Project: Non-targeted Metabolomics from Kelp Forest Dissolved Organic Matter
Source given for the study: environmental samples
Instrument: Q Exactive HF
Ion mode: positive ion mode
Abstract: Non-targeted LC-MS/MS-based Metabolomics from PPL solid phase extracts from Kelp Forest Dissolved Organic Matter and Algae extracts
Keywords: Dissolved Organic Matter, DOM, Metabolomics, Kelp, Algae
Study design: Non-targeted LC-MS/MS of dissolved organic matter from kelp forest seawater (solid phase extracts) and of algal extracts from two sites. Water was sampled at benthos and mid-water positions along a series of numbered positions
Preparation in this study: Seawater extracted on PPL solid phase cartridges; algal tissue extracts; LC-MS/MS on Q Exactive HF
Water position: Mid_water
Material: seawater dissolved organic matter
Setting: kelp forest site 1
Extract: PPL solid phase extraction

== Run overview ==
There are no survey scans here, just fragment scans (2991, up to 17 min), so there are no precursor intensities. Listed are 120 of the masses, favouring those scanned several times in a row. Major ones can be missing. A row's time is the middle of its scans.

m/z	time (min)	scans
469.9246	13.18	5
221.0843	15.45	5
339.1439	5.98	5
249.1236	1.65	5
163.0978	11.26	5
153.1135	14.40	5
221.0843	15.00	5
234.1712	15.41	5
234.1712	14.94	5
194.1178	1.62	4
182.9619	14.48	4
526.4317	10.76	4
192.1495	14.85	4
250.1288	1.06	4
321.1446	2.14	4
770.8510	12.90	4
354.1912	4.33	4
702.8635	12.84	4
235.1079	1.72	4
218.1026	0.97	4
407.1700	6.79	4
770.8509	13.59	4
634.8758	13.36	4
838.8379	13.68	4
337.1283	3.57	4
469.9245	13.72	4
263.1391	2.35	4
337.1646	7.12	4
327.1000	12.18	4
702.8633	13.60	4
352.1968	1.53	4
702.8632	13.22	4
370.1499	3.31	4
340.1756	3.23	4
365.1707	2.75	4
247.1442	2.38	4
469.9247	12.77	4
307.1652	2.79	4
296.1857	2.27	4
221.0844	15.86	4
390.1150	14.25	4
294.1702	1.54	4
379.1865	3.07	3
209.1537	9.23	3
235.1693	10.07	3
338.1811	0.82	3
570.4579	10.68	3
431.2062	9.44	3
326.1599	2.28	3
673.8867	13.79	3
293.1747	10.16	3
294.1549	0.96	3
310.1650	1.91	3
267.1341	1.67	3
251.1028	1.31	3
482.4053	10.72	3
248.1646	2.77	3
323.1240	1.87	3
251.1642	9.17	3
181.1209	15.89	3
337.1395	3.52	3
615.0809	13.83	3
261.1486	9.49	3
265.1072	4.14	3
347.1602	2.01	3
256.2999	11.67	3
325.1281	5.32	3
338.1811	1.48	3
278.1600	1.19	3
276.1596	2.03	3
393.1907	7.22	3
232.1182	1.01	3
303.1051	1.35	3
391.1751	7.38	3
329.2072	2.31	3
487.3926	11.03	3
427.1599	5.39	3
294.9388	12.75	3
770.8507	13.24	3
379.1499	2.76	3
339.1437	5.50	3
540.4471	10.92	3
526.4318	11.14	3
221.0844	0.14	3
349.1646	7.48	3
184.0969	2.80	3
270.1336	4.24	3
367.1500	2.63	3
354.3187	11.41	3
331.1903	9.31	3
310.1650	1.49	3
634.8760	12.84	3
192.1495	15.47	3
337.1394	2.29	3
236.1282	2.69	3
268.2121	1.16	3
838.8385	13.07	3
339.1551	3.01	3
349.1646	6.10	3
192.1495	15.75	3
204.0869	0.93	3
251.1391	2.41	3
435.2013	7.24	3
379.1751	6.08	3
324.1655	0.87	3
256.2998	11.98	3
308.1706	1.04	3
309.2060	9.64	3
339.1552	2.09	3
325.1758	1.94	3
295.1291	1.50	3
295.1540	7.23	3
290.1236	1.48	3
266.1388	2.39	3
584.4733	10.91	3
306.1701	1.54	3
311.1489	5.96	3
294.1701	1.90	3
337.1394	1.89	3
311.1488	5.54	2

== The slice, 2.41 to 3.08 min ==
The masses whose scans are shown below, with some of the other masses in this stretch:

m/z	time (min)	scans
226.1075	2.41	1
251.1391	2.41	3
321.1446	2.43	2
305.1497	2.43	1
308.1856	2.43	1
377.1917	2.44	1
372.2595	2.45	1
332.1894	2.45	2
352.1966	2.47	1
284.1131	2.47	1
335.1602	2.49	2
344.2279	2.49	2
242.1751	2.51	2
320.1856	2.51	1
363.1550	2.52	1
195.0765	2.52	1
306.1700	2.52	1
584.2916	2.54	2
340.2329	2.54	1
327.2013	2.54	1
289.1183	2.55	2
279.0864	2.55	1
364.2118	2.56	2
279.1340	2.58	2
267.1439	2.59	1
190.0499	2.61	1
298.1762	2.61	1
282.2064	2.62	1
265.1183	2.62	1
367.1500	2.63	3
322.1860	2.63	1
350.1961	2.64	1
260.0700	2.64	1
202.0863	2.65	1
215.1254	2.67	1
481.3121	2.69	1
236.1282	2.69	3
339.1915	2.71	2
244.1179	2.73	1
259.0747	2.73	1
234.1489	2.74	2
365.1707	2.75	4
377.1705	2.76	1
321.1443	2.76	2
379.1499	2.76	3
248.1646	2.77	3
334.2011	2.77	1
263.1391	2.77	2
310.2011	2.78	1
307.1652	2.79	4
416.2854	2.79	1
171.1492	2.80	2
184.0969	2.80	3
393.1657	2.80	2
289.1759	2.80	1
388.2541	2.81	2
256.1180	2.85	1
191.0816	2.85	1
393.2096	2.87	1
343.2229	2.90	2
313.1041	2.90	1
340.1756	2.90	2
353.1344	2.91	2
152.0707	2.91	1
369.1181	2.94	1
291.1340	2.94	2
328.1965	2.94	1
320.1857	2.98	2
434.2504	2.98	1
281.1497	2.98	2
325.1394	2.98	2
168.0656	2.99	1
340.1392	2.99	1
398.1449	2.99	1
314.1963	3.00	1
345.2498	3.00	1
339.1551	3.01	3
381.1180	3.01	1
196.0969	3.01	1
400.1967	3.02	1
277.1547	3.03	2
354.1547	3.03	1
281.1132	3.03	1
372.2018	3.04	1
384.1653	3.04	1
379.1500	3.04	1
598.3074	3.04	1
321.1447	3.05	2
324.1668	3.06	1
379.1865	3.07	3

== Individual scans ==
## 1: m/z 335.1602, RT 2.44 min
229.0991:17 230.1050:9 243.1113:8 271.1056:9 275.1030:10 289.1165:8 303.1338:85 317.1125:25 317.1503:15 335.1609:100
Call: Ion formula C17H23N2O5+; adduct and structure open.
Fragment ions: 335.1609 precursor | 317.1503 C17H21N2O4+ (loss of H2O) | 303.1338 C16H19N2O4+ (loss of CH4O) | 275.1030 C14H15N2O4+ (loss of C3H8O) | 230.1050 C13H14N2O2+•

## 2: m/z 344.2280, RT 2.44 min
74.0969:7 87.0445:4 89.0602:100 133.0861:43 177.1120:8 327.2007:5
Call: heptaethylene glycol, OCCOCCOCCOCCOCCOCCOCCO; C14H30O8, [M+NH4]+. No standard was run. Likely class: Organooxygen compounds.
Fragment ions: 177.1120 C8H17O4+ (piece *CCOCCOCCOCCO) | 133.0861 C6H13O3+ (piece *CCOCCOCCO) | 89.0602 C4H9O2+ (piece *CCOCCO)
Ranked candidates for C14H30O8 [M+NH4]+: 0.95 heptaethylene glycol, OCCOCCOCCOCCOCCOCCOCCO | 0.05 not listed

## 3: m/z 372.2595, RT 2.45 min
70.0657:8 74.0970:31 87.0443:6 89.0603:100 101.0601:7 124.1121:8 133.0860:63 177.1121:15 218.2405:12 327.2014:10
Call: Ion formula C16H38NO8+; adduct and structure open. Likely class: Organooxygen compounds.
Fragment ions: 327.2014 C14H31O8+ (loss of C2H7N) | 177.1121 C8H17O4+ | 133.0860 C6H13O3+ | 101.0601 C5H9O2+ | 89.0603 C4H9O2+ | 87.0443 C4H7O2+

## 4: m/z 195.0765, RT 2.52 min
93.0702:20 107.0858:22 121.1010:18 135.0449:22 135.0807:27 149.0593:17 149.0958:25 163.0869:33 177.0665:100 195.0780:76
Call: Likely formula C9H10N2O3 ([M+H]+, ion C9H11N2O3+).
Fragment ions: 195.0780 precursor | 177.0665 C9H9N2O2+ (loss of H2O) | 135.0449 C8H7O2+ (loss of CH4N2O) | 107.0858 C8H11+ (loss of CN2O3) | 93.0702 C7H9+ (loss of C2H2N2O3)

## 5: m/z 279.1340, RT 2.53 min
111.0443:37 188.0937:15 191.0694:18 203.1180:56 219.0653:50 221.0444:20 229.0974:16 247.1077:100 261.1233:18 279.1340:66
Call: Ion formula C14H19N2O4+; adduct and structure open.
Fragment ions: 279.1340 precursor | 261.1233 C14H17N2O3+ (loss of H2O) | 247.1077 C13H15N2O3+ (loss of CH4O) | 229.0974 C13H13N2O2+ | 219.0653 C12H11O4+ (loss of C2H8N2) | 203.1180 C12H15N2O+ (loss of C2H4O3) | 111.0443 C6H7O2+ (loss of C8H12N2O2)

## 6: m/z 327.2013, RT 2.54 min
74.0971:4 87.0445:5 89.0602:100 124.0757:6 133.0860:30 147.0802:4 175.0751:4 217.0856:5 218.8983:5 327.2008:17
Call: Comes out with scan 2, and together they fit one molecule, C14H30O8, as [M+NH4]+ there and [M+H]+ here. heptaethylene glycol, OCCOCCOCCOCCOCCOCCOCCO; C14H30O8, [M+H]+. No standard was run. Likely class: Organooxygen compounds.
Fragment ions: 327.2008 precursor | 133.0860 C6H13O3+ (piece *CCOCCOCCO) | 89.0602 C4H9O2+ (piece *CCOCCO) | 87.0445 C4H7O2+
Ranked candidates for C14H30O8 [M+H]+: 1.00 heptaethylene glycol, OCCOCCOCCOCCOCCOCCOCCO | 0.00 not listed

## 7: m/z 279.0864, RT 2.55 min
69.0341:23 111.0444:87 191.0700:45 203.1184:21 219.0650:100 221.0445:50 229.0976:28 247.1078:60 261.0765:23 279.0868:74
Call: Ion formula C14H15O6+; adduct and structure open.
Fragment ions: 279.0868 precursor | 261.0765 C14H13O5+ (loss of H2O) | 221.0445 C11H9O5+ (loss of C3H6O) | 219.0650 C12H11O4+ (loss of C2H4O2) | 191.0700 C11H11O3+ (loss of C3H4O3) | 111.0444 C6H7O2+ (loss of C8H8O4) | 69.0341 C4H5O+

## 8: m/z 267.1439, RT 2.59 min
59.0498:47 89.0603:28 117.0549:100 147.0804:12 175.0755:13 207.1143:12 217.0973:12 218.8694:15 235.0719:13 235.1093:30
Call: Small ions: 117.0549 C5H9O3+, 89.0603 C4H9O2+, 59.0498 C3H7O+. No confident formula. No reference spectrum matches.

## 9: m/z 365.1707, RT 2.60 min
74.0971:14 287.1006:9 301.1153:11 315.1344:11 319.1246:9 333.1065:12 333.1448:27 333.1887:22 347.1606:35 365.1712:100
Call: Ion formula C18H25N2O6+; adduct and structure open.
Fragment ions: 365.1712 precursor | 347.1606 C18H23N2O5+ (loss of H2O) | 333.1448 C17H21N2O5+ (loss of CH4O) | 315.1344 C17H19N2O4+ | 74.0971 C4H12N+

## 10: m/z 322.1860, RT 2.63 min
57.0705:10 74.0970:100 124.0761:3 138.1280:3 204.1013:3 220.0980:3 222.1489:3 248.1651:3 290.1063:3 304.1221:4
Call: Ion formula C14H28NO7+; adduct and structure open. This ion alone may not settle the call.
Fragment ions: 74.0970 C4H12N+ | 57.0705 C4H9+

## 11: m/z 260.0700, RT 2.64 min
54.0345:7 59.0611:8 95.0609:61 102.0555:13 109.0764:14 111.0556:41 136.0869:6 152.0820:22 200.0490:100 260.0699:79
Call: Likely formula C9H13N3O4S ([M+H]+, ion C9H14N3O4S+). Likely class: Carboxylic acids and derivatives.
Fragment ions: 260.0699 precursor | 200.0490 C7H10N3O2S+ (loss of C2H4O2) | 152.0820 C7H10N3O+ (loss of C2H4O3S) | 136.0869 C7H10N3+ (loss of C2H4O4S) | 111.0556 C5H7N2O+ (loss of C4H7NO3S) | 109.0764 C6H9N2+ (loss of C3H5NO4S) | 102.0555 C4H8NO2+ (loss of C5H6N2O2S) | 95.0609 C5H7N2+ (loss of C4H7NO4S) | 59.0611 C2H7N2+ | 54.0345 C3H4N+

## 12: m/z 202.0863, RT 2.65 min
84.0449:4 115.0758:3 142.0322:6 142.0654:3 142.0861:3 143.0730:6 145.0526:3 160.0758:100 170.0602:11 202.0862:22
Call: Ion formula C12H12NO2+; adduct and structure open. Likely class: Indoles and derivatives.
Fragment ions: 202.0862 precursor | 170.0602 C11H8NO+ (loss of CH4O) | 160.0758 C10H10NO+ (loss of C2H2O)

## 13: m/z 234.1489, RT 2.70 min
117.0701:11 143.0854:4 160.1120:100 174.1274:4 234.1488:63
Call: Ion formula C14H20NO2+; adduct and structure open.
Fragment ions: 234.1488 precursor | 160.1120 C11H14N+ (loss of C3H6O2) | 143.0854 C11H11+ (loss of C3H9NO2) | 117.0701 C9H9+ (loss of C5H11NO2)

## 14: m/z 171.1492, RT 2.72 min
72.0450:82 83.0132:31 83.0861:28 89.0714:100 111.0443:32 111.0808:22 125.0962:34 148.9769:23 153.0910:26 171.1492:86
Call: Likely formula C9H18N2O ([M+H]+, ion C9H19N2O+).
Fragment ions: 171.1492 precursor | 125.0962 C8H13O+ (loss of CH6N2) | 111.0808 C7H11O+ (loss of C2H8N2) | 89.0714 C3H9N2O+ (loss of C6H10) | 83.0861 C6H11+ (loss of C3H8N2O) | 72.0450 C3H6NO+ (loss of C6H13N)

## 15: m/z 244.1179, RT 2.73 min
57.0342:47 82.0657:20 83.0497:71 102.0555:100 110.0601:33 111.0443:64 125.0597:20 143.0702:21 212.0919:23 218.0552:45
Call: Ion formula C11H18NO5+; adduct and structure open.
Fragment ions: 212.0919 C10H14NO4+ (loss of CH4O) | 143.0702 C7H11O3+ (loss of C4H7NO2) | 125.0597 C7H9O2+ (loss of C4H9NO3) | 111.0443 C6H7O2+ (loss of C5H11NO3) | 110.0601 C6H8NO+ (loss of C5H10O4) | 102.0555 C4H8NO2+ (loss of C7H10O3) | 83.0497 C5H7O+ (loss of C6H11NO4) | 82.0657 C5H8N+ (loss of C6H10O5) | 57.0342 C3H5O+ (loss of C8H13NO4)

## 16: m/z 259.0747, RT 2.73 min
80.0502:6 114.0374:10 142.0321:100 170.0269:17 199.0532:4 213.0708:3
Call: Likely formula C10H14N2O4S ([M+H]+, ion C10H15N2O4S+). Likely class: Carboxylic acids and derivatives.
Fragment ions: 170.0269 C7H8NO2S+ (loss of C3H7NO2) | 142.0321 C6H8NOS+ (loss of C4H7NO3) | 114.0374 C5H8NS+ (loss of C5H7NO4) | 80.0502 C5H6N+ (loss of C5H9NO4S)

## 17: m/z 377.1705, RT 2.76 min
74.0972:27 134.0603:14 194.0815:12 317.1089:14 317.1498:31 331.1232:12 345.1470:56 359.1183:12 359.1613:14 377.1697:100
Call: Ion formula probably C19H25N2O6+.
Fragment ions: 377.1697 precursor | 359.1613 C19H23N2O5+ (loss of H2O) | 317.1498 C17H21N2O4+ (loss of C2H4O2) | 194.0815 C10H12NO3+ (loss of C9H13NO3) | 134.0603 C8H8NO+ | 74.0972 C4H12N+

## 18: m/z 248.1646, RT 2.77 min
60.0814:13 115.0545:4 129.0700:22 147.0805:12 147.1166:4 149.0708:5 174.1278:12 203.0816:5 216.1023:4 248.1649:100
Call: Ion formula C15H22NO2+; adduct and structure open.
Fragment ions: 248.1649 precursor | 174.1278 C12H16N+ (loss of C3H6O2) | 147.1166 C11H15+ (loss of C4H7NO2) | 147.0805 C10H11O+ (loss of C5H11NO) | 129.0700 C10H9+ (loss of C5H13NO2) | 115.0545 C9H7+ (loss of C6H15NO2) | 60.0814 C3H10N+ (loss of C12H12O2)

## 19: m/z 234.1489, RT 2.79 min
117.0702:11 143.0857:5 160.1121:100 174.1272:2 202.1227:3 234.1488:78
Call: Ion formula C14H20NO2+; adduct and structure open.
Fragment ions: 234.1488 precursor | 160.1121 C11H14N+ (loss of C3H6O2) | 143.0857 C11H11+ (loss of C3H9NO2) | 117.0702 C9H9+ (loss of C5H11NO2)

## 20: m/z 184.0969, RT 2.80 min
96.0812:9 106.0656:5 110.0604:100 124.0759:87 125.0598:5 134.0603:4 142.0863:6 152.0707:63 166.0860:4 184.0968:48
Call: Ion formula C9H14NO3+; adduct and structure open.
Fragment ions: 184.0968 precursor | 166.0860 C9H12NO2+ (loss of H2O) | 152.0707 C8H10NO2+ (loss of CH4O) | 142.0863 C7H12NO2+ (loss of C2H2O) | 134.0603 C8H8NO+ | 125.0598 C7H9O2+ (loss of C2H5NO) | 124.0759 C7H10NO+ (loss of C2H4O2) | 110.0604 C6H8NO+ (loss of C3H6O2) | 106.0656 C7H8N+ (loss of C2H6O3) | 96.0812 C6H10N+ (loss of C3H4O3)

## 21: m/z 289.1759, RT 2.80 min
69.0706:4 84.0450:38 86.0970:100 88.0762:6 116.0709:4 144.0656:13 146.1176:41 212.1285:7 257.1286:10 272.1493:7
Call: Likely formula C13H24N2O5 ([M+H]+, ion C13H25N2O5+). Likely class: Carboxylic acids and derivatives.
Fragment ions: 272.1493 C13H22NO5+ (loss of NH3) | 212.1285 C11H18NO3+ (loss of C2H7NO2) | 146.1176 C7H16NO2+ (loss of C6H9NO3) | 144.0656 C6H10NO3+ (loss of C7H15NO2) | 116.0709 C5H10NO2+ (loss of C8H15NO3) | 88.0762 C4H10NO+ | 86.0970 C5H12N+ | 84.0450 C4H6NO+
Ranked candidates for C13H24N2O5 [M+H]+: 0.13 COC(=O)C(N)CCC(=O)NC(CC(C)C)C(=O)OC (in silico) | 0.87 not listed

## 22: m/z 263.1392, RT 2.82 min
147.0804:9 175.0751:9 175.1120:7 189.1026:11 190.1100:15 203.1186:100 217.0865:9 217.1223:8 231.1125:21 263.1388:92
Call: Ion formula C14H19N2O3+; adduct and structure open.
Fragment ions: 263.1388 precursor | 231.1125 C13H15N2O2+ (loss of CH4O) | 217.0865 C13H13O3+ (loss of CH6N2) | 203.1186 C12H15N2O+ (loss of C2H4O2) | 190.1100 C11H14N2O+• | 189.1026 C11H13N2O+ (loss of C3H6O2) | 175.1120 C12H15O+ (loss of C2H4N2O2) | 175.0751 C11H11O2+ (loss of C3H8N2O) | 147.0804 C10H11O+ (loss of C4H8N2O2)

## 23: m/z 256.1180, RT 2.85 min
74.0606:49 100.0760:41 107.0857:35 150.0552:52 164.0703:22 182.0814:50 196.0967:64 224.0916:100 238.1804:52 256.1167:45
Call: Likely formula C12H17NO5 ([M+H]+, ion C12H18NO5+).
Fragment ions: 256.1167 precursor | 224.0916 C11H14NO4+ (loss of CH4O) | 196.0967 C10H14NO3+ (loss of C2H4O2) | 182.0814 C9H12NO3+ (loss of C3H6O2) | 164.0703 C9H10NO2+ (loss of C3H8O3) | 150.0552 C8H8NO2+ (loss of C4H10O3) | 107.0857 C8H11+ (loss of C4H7NO5) | 100.0760 C5H10NO+ (loss of C7H8O4) | 74.0606 C3H8NO+ (loss of C9H10O4)

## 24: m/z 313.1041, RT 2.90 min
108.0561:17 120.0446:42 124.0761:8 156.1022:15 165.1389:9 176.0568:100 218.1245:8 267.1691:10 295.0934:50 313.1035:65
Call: Pteroic acid, Nc1nc(O)c2nc(CNc3ccc(C(=O)O)cc3)cnc2n1; C14H12N6O3, [M+H]+. No standard was run.
Fragment ions: 313.1035 precursor | 176.0568 C7H6N5O+ (piece *Cc1cnc2nc(N)nc(O)c2n1) | 120.0446 C7H6NO+ (loss of C7H7N5O2) | 108.0561 C5H6N3+
Ranked candidates for C14H12N6O3 [M+H]+: 0.96 Pteroic acid, Nc1nc(O)c2nc(CNc3ccc(C(=O)O)cc3)cnc2n1 | 0.04 not listed

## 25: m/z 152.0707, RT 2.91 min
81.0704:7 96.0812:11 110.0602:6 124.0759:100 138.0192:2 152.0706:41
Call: Ion formula C8H10NO2+; adduct and structure open.
Fragment ions: 152.0706 precursor | 124.0759 C7H10NO+ (loss of CO) | 110.0602 C6H8NO+ (loss of C2H2O) | 96.0812 C6H10N+ (loss of C2O2) | 81.0704 C6H9+ (loss of C2HNO2)

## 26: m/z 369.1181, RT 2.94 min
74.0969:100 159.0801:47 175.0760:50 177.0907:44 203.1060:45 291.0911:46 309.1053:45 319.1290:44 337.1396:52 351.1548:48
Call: Ion formula probably C17H21O9+.
Fragment ions: 177.0907 C11H13O2+ (loss of C6H8O7) | 175.0760 C11H11O2+ (loss of C6H10O7) | 159.0801 C11H11O+

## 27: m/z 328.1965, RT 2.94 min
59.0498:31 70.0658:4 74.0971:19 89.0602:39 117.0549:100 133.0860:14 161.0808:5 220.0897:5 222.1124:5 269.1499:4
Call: Likely formula C13H26O8 ([M+NH4]+, ion C13H30NO8+). Likely class: Carboxylic acids and derivatives.
Fragment ions: 161.0808 C7H13O4+ | 133.0860 C6H13O3+ (loss of C7H17NO5) | 117.0549 C5H9O3+ | 89.0602 C4H9O2+ | 59.0498 C3H7O+
Ranked candidates for C13H26O8 [M+NH4]+: 0.23 COC(=O)COCCOCCOCCOCCOCCO | 0.77 not listed

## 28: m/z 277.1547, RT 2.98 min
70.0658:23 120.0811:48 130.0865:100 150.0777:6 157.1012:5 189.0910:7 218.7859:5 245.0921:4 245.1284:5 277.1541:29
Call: Ion formula C15H21N2O3+; adduct and structure open. Likely class: Carboxylic acids and derivatives.
Fragment ions: 277.1541 precursor | 245.1284 C14H17N2O2+ (loss of CH4O) | 189.0910 C12H13O2+ (loss of C3H8N2O) | 157.1012 C12H13+ (loss of C3H8N2O3) | 130.0865 C6H12NO2+ (loss of C9H9NO) | 120.0811 C8H10N+ (loss of C7H11NO3) | 70.0658 C4H8N+

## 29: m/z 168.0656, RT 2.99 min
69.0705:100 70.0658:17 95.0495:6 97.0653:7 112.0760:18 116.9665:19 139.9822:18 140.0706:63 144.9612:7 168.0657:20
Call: Ion formula C8H10NO3+; adduct and structure open.
Fragment ions: 168.0657 precursor | 140.0706 C7H10NO2+ (loss of CO) | 112.0760 C6H10NO+ (loss of C2O2) | 97.0653 C6H9O+ (loss of C2HNO2) | 95.0495 C6H7O+ (loss of C2H3NO2) | 70.0658 C4H8N+ (loss of C4H2O3) | 69.0705 C5H9+ (loss of C3HNO3)

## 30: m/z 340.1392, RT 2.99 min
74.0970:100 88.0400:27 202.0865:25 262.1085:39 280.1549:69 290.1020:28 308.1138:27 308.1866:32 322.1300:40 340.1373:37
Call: Likely formula C16H21NO7 ([M+H]+, ion C16H22NO7+).
Fragment ions: 340.1373 precursor | 322.1300 C16H20NO6+ (loss of H2O) | 308.1138 C15H18NO6+ (loss of CH4O) | 262.1085 C14H16NO4+ (loss of C2H6O3) | 202.0865 C12H12NO2+ (loss of C4H10O5) | 88.0400 C3H6NO2+ | 74.0970 C4H12N+

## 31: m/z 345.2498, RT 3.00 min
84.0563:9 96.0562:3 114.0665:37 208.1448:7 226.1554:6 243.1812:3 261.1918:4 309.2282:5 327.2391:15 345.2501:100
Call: Likely formula C16H32N4O4 ([M+H]+, ion C16H33N4O4+).
Fragment ions: 345.2501 precursor | 327.2391 C16H31N4O3+ (loss of H2O) | 226.1554 C11H20N3O2+ (loss of C5H13NO2) | 114.0665 C4H8N3O+ | 96.0562 C4H6N3+ | 84.0563 C3H6N3+

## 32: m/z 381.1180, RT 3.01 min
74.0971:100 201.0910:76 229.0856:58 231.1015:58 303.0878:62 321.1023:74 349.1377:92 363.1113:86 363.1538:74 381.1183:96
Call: Ion formula probably C18H21O9+. This ion alone may not settle the call.

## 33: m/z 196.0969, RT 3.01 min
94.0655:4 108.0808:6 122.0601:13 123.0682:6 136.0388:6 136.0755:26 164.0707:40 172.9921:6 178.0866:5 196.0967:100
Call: Ion formula C10H14NO3+; adduct and structure open.
Fragment ions: 196.0967 precursor | 178.0866 C10H12NO2+ (loss of H2O) | 164.0707 C9H10NO2+ (loss of CH4O) | 136.0755 C8H10NO+ (loss of C2H4O2) | 136.0388 C7H6NO2+ (loss of C3H8O) | 123.0682 C7H9NO+• | 122.0601 C7H8NO+ (loss of C3H6O2) | 108.0808 C7H10N+ (loss of C3H4O3) | 94.0655 C6H8N+ (loss of C4H6O3)

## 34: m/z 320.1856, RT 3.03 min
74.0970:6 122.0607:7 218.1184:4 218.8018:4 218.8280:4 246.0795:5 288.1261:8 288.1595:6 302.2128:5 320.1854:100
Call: Ion formula probably C18H26NO4+.

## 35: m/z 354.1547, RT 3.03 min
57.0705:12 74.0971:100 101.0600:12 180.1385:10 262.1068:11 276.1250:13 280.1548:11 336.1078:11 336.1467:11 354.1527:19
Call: Likely formula C17H23NO7 ([M+H]+, ion C17H24NO7+).
Fragment ions: 354.1527 precursor | 280.1548 C15H22NO4+ (loss of C2H2O3) | 180.1385 C11H18NO+ (loss of C6H6O6) | 101.0600 C5H9O2+ | 74.0971 C4H12N+ | 57.0705 C4H9+

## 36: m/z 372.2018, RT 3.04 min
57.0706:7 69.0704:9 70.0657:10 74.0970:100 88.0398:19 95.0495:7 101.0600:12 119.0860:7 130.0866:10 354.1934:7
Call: Ion formula probably C18H30NO7+.
Fragment ions: 130.0866 C6H12NO2+ | 119.0860 C9H11+ | 101.0600 C5H9O2+ | 95.0495 C6H7O+ | 88.0398 C3H6NO2+ | 74.0970 C4H12N+ | 70.0657 C4H8N+ | 69.0704 C5H9+ | 57.0706 C4H9+

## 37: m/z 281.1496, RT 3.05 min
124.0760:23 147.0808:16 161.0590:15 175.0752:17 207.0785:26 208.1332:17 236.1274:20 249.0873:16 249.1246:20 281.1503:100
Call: Ion formula probably C14H21N2O4+.
Fragment ions: 281.1503 precursor | 249.1246 C13H17N2O3+ (loss of CH4O) | 208.1332 C12H18NO2+ (loss of C2H3NO2) | 175.0752 C11H11O2+ (loss of C3H10N2O2) | 147.0808 C10H11O+ (loss of C4H10N2O3) | 124.0760 C7H10NO+ (loss of C7H11NO3)

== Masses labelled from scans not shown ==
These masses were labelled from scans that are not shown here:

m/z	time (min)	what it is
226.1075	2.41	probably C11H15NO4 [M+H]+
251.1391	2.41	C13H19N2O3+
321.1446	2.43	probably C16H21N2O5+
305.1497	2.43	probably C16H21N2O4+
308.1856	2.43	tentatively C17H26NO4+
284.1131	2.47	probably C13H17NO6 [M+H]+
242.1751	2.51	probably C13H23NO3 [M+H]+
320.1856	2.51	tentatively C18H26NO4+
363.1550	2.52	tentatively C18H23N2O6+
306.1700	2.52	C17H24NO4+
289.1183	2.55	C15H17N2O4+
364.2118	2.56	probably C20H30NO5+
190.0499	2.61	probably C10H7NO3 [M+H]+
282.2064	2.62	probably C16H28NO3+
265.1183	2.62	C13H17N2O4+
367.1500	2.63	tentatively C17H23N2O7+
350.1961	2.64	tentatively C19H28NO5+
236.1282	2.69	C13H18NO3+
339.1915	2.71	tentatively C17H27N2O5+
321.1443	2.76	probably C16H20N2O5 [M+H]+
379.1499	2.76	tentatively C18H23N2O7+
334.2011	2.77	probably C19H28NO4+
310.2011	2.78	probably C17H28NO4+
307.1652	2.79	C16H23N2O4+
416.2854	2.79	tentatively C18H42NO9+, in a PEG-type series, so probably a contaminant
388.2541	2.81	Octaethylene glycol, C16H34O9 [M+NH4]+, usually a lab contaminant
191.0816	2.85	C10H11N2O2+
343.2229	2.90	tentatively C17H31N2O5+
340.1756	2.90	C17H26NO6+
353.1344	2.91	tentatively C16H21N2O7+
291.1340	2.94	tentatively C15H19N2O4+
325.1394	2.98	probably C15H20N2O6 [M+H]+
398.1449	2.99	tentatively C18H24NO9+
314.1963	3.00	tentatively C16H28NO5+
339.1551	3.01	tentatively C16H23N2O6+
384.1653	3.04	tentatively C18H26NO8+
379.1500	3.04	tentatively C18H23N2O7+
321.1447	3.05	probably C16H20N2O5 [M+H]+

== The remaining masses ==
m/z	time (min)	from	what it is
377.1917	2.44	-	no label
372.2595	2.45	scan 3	C16H38NO8+, in a PEG-type series, so probably a contaminant
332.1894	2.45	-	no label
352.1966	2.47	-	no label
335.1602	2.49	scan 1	C17H23N2O5+
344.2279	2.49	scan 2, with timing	probably [M+NH4]+ of the molecule that gives 327.2013 (heptaethylene glycol), usually a lab contaminant
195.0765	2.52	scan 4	probably C9H10N2O3 [M+H]+
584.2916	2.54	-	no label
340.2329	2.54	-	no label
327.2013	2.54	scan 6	heptaethylene glycol, C14H30O8 [M+H]+, usually a lab contaminant
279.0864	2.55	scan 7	C14H15O6+
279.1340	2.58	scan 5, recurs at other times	C14H19N2O4+ (perhaps background, or a peak's tail)
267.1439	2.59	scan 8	no label
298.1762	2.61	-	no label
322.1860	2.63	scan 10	probably C14H28NO7+
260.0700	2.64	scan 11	probably C9H13N3O4S [M+H]+
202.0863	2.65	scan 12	C12H12NO2+
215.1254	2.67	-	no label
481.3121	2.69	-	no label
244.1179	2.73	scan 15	C11H18NO5+
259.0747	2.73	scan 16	probably C10H14N2O4S [M+H]+
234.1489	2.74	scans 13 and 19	C14H20NO2+
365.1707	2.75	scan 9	C18H25N2O6+
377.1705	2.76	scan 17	tentatively C19H25N2O6+
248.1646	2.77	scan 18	C15H22NO2+
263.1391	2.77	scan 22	C14H19N2O3+
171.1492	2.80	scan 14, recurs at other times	probably C9H18N2O [M+H]+ (perhaps background, or a peak's tail)
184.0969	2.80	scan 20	C9H14NO3+
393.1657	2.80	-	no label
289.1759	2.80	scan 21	probably C13H24N2O5 [M+H]+
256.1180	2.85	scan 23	probably C12H17NO5 [M+H]+
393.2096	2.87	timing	probably [M+Na]+ of the molecule that gives 388.2541 (Octaethylene glycol), usually a lab contaminant
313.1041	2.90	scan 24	Pteroic acid, C14H12N6O3 [M+H]+
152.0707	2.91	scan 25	C8H10NO2+
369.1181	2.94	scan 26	tentatively C17H21O9+
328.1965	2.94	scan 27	probably C13H26O8 [M+NH4]+, in a PEG-type series, so probably a contaminant
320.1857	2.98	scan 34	tentatively C18H26NO4+
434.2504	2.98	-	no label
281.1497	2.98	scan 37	tentatively C14H21N2O4+
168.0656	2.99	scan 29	C8H10NO3+
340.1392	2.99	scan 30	probably C16H21NO7 [M+H]+
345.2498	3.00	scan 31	probably C16H32N4O4 [M+H]+
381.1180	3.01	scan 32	tentatively C18H21O9+
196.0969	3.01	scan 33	C10H14NO3+
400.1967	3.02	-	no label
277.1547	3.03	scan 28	C15H21N2O3+
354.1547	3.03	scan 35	probably C17H23NO7 [M+H]+
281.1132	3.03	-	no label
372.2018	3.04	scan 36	tentatively C18H30NO7+
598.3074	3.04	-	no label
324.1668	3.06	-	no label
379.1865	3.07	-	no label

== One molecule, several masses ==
- At 2.54 min, 2 masses probably come from one molecule, heptaethylene glycol (C14H30O8), usually a lab contaminant: 327.2013 [M+H]+ and 344.2279 [M+NH4]+.
- At 2.81 min, 2 masses probably come from one molecule, Octaethylene glycol (C16H34O9), usually a lab contaminant: 388.2541 [M+NH4]+ and 393.2096 [M+Na]+.